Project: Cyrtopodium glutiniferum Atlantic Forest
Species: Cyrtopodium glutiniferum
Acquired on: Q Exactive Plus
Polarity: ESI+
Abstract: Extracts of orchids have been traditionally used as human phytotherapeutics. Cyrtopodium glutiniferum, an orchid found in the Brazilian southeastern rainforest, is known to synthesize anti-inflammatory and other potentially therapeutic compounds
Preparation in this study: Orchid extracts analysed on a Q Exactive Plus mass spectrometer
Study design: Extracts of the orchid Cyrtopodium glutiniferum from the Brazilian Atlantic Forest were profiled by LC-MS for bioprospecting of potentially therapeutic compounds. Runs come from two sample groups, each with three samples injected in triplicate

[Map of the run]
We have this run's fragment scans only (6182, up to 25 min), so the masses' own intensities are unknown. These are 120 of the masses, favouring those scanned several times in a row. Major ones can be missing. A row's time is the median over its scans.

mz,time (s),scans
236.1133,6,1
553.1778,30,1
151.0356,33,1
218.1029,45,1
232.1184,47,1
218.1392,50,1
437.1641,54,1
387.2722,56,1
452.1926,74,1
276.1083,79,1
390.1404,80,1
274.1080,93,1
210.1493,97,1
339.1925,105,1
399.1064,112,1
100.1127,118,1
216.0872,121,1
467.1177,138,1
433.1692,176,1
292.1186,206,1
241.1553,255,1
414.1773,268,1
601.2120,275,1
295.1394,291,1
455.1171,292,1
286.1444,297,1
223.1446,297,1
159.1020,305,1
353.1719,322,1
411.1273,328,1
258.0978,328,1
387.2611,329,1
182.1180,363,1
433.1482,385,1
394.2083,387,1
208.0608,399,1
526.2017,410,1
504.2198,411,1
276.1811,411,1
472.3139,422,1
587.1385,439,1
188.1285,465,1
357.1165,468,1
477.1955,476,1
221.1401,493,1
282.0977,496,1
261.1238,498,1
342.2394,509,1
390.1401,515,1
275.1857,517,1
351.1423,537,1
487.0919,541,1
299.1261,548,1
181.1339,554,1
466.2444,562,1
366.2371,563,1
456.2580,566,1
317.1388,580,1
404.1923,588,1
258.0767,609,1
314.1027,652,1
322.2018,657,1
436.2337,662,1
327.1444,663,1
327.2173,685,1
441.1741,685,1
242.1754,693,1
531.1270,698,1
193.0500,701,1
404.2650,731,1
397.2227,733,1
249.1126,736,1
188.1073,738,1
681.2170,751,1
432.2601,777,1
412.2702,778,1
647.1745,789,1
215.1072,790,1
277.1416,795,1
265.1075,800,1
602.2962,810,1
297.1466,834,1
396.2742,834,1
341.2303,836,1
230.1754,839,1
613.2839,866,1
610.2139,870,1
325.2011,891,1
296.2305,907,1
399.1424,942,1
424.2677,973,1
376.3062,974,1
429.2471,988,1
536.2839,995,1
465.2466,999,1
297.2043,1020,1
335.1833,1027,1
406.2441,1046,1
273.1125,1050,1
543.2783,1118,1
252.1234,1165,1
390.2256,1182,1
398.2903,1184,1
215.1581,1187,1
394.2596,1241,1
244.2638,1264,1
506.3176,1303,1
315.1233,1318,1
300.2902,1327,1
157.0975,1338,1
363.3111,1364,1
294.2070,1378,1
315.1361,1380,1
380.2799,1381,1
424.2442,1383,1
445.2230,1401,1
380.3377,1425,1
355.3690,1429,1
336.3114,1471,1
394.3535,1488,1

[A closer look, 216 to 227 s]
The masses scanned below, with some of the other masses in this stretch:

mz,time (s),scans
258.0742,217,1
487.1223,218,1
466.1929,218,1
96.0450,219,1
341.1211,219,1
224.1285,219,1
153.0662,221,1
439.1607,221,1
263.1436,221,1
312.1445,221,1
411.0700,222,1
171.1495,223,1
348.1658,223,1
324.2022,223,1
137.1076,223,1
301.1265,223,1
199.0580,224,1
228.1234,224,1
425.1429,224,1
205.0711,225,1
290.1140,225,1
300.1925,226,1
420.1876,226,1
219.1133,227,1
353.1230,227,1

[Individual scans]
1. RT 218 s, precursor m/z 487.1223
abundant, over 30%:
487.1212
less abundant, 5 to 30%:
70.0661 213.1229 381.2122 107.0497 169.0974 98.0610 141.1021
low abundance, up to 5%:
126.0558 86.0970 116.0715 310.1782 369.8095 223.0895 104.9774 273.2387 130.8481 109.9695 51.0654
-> By mass alone: 126.0558 C6H8NO2+, 116.0715 C5H10NO2+, 107.0497 C7H7O+, 98.0610 C5H8NO+, 86.0970 C5H12N+. Commonly read as 86.0970 (leucine or isoleucine immonium), though other structures fit.

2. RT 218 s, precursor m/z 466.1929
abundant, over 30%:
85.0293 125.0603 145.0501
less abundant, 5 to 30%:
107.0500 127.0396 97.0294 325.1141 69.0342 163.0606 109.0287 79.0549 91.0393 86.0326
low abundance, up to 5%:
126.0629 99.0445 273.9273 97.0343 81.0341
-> Fragment formulas: 145.0501 C6H9O4+, 127.0396 C6H7O3+, 125.0603 C7H9O2+, 107.0500 C7H7O+, 97.0294 C5H5O2+, 85.0293 C4H5O2+. Ion C19H32NO12+, likely [M+NH4]+ of C19H28O12; structure open. (p = 0.99) Class: Organooxygen compounds.

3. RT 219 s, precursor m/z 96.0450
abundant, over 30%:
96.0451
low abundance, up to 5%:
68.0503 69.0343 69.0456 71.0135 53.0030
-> Mass differences fit HCN to 69.0343, CO to 68.0503. Assigned product ions: 69.0343 C4H5O+, 68.0503 C4H6N+, 53.0030 C3HO+. Tentative composition C5H6NO+. (p = 0.64)

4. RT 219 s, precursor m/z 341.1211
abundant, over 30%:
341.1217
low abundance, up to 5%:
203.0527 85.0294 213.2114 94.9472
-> Tentative composition C14H22NaO8+. This ion alone may not settle the call.

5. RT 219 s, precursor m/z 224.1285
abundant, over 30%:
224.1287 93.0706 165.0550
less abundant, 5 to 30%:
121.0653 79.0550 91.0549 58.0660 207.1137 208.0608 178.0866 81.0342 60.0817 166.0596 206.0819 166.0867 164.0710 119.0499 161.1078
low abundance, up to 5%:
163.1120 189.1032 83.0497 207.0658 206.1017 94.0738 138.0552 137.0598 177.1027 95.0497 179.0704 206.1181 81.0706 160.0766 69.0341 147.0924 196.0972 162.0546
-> Fragments: 165.0550 C9H9O3+, 121.0653 C8H9O+, 93.0706 C7H9+. Composition C12H18NO3+; not identified further. (p = 1.00).
Candidates for C12H18NO3 [M]+, with the chance of each:
  tyrosine betaine, C[N+](C)(C)C(Cc1ccc(O)cc1)C(=O)O (10%)
  C[N+](C)(C)CC(OC(=O)O)c1ccccc1 (in silico) (5%)
  none of these (85%)

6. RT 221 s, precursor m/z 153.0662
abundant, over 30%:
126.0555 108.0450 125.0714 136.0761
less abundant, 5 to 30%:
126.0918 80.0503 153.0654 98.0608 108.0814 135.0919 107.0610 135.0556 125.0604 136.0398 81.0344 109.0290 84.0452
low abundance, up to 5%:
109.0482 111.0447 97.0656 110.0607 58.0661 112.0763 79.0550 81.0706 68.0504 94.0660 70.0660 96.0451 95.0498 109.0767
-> Peaks explained: 126.0555 C6H8NO2+, 125.0714 C6H9N2O+, 108.0450 C6H6NO+, 80.0503 C5H6N+. Composition C7H9N2O2+; not identified further. (p = 0.99)

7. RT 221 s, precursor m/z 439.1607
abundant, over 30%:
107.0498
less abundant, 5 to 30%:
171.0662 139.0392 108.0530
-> Peaks explained: 171.0662 C8H11O4+, 107.0498 C7H7O+. Ion C21H27O10+, likely [M+H]+ of C21H26O10; structure open. (p = 0.90)

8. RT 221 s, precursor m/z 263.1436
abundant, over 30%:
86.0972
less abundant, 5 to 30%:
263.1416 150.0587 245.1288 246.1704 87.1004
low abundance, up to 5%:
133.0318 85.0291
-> Fragments: 150.0587 C5H12NO2S+, 86.0972 C5H12N+. Likely Leu-met, CSCCC(NC(=O)C(N)CC(C)C)C(=O)O or a close isomer (C11H22N2O3S, [M+H]+). (p = 0.72). Class: Carboxylic acids and derivatives.
Candidates for C11H22N2O3S [M+H]+, with the chance of each:
  Leu-met, CSCCC(NC(=O)C(N)CC(C)C)C(=O)O (13%)
  H-Ile-Met-OH, CCC(C)C(N)C(=O)NC(CCSC)C(=O)O (7%)
  none of these (80%)

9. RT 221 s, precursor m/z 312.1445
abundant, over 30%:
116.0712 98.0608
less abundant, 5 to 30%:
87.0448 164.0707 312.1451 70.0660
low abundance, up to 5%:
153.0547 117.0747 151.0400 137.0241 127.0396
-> Assigned ions: 116.0712 C5H10NO2+, 98.0608 C5H8NO+. Ion C15H22NO6+, likely [M+H]+ of C15H21NO6; structure open. (p = 0.74)

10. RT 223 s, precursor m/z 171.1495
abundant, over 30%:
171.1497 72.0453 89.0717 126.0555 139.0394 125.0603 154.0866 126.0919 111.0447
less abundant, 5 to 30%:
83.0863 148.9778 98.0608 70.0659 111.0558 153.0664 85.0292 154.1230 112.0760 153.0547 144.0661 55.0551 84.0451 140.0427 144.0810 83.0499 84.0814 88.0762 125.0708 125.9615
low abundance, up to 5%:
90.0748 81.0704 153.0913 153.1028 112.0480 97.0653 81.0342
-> Mass differences fit NH3 to 154.1230, C2H7N to 126.0919, C3H9N to 112.0760. Assigned ions: 126.0919 C7H12NO+, 89.0717 C3H9N2O+, 83.0863 C6H11+, 72.0453 C3H6NO+. Ion C9H19N2O+, likely [M+H]+ of C9H18N2O; structure open. (p = 0.90).
Candidates for C9H18N2O [M+H]+, with the chance of each:
  3-Cyclohexyl-1,1-dimethylurea, CN(C)C(=O)NC1CCCCC1 (19%)
  none of these (81%)

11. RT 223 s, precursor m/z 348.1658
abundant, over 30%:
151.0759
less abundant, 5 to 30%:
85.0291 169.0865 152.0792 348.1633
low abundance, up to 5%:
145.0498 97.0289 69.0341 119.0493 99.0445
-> Fragments: 169.0865 C9H13O3+, 151.0759 C9H11O2+, 145.0498 C6H9O4+, 85.0291 C4H5O2+. Likely COc1cc(CCO)ccc1OC1OC(CO)C(O)C(O)C1O or a close isomer (C15H22O8, [M+NH4]+). (p = 0.80). Class: Organooxygen compounds.
Candidates for C15H22O8 [M+NH4]+, with the chance of each:
  COc1cc(CCO)ccc1OC1OC(CO)C(O)C(O)C1O (12%)
  COc1cc(CCOC2OC(CO)C(O)C(O)C2O)ccc1O (8%)
  COc1ccc(CCO)cc1OC1OC(CO)C(O)C(O)C1O (in silico) (3%)
  none of these (77%)

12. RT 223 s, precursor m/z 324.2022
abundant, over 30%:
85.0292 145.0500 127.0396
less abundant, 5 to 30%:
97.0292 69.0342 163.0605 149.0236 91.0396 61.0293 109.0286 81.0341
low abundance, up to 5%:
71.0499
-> Fragment formulas: 145.0500 C6H9O4+, 85.0292 C4H5O2+. Ion C14H30NO7+, likely [M+NH4]+ of C14H26O7; structure open. (p = 0.85)

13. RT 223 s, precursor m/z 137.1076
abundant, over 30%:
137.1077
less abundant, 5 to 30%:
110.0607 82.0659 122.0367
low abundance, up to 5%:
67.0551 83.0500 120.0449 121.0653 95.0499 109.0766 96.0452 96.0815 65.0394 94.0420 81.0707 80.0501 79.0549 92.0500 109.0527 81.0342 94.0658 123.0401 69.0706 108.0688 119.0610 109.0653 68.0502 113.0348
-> Mass differences fit C2H4 to 109.0766, C2H7N to 92.0500. Tentative composition C8H13N2+. This spectrum alone may not be enough to confirm it.

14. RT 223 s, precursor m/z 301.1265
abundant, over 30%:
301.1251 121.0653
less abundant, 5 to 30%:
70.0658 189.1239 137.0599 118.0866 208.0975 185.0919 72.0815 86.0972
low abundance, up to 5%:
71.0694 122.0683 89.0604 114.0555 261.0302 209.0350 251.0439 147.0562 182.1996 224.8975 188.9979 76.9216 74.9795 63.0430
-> By mass alone: 121.0653 C8H9O+, 118.0866 C5H12NO2+, 86.0972 C5H12N+, 72.0815 C4H10N+, 70.0658 C4H8N+. Commonly read as 70.0658 (proline immonium), though other structures fit.

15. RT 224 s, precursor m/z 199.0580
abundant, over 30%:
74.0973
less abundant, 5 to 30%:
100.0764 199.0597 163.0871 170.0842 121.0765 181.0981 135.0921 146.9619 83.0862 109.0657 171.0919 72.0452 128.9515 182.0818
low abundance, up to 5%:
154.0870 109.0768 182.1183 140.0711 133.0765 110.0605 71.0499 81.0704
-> Unassigned.

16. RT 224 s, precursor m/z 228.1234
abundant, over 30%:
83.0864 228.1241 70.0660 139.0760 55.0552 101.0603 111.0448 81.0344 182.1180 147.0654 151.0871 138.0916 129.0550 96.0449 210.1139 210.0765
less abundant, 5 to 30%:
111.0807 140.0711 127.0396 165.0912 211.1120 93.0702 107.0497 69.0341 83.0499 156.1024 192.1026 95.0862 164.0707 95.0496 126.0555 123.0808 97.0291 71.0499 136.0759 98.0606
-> Peaks explained: 139.0760 C8H11O2+, 83.0864 C6H11+, 70.0660 C4H8N+. Composition C11H18NO4+; not identified further. (p = 1.00)

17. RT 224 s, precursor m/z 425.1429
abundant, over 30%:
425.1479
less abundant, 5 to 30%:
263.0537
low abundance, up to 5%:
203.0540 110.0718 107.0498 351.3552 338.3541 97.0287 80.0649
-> By mass alone: 110.0718 C5H8N3+, 107.0498 C7H7O+, 97.0287 C5H5O2+. Commonly read as 110.0718 (histidine immonium), though other structures fit. Ranked ion formulas (unconfirmed): C16H21N6O8+ 0.10.

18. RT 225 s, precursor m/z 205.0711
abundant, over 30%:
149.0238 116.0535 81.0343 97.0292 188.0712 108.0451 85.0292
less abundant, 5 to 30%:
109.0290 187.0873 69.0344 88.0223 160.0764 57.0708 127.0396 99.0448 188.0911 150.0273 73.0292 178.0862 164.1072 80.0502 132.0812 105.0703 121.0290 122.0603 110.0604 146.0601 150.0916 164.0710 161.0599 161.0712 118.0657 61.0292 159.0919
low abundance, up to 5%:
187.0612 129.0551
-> Mass differences fit C5H8O4 to 73.0292. Assigned product ions: 97.0292 C5H5O2+, 81.0343 C5H5O+. Composition C8H13O6+; not identified further.

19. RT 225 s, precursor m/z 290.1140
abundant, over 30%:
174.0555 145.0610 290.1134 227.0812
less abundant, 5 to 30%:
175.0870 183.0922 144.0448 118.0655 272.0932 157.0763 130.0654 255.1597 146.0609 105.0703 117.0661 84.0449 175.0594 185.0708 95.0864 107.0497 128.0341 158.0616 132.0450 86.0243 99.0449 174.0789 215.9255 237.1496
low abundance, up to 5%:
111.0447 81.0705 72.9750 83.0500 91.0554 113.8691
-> By mass alone: 144.0448 C9H6NO+, 130.0654 C9H8N+, 118.0655 C8H8N+, 117.0661 C4H9N2O2+, 105.0703 C8H9+.

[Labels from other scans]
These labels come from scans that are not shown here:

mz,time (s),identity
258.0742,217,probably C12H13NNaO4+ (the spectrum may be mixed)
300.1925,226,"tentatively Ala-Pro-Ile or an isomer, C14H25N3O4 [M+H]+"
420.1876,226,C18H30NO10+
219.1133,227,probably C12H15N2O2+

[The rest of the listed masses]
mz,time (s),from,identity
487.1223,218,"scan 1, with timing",probably [M+K]+ of the molecule that gives 466.1929 (C19H28O12)
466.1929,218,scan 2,probably C19H28O12 [M+NH4]+
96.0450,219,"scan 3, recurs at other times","tentatively C5H6NO+ (perhaps background, or a peak's tail)"
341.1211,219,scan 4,tentatively C14H22NaO8+
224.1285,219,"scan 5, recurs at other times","C12H18NO3+ (perhaps background, or a peak's tail)"
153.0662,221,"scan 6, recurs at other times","C7H9N2O2+ (perhaps background, or a peak's tail)"
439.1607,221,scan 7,probably C21H26O10 [M+H]+
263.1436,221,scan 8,"likely Leu-met or an isomer, C11H22N2O3S [M+H]+"
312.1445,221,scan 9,probably C15H21NO6 [M+H]+
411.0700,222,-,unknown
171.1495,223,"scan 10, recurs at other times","probably C9H18N2O [M+H]+ (perhaps background, or a peak's tail)"
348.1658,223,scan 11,"likely COc1cc(CCO)ccc1OC1OC(CO)C(O)C(O)C1O or an isomer, C15H22O8 [M+NH4]+"
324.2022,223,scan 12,probably C14H26O7 [M+NH4]+
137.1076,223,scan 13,tentatively C8H13N2+
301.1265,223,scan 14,unknown
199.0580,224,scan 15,unknown
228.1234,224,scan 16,C11H18NO4+
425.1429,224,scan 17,unknown
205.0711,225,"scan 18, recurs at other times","probably C8H13O6+ (perhaps background, or a peak's tail)"
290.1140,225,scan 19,unknown
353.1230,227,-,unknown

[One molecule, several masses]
- At 218 s, 2 masses probably come from one molecule, C19H28O12: 466.1929 [M+NH4]+ and 487.1223 [M+K]+.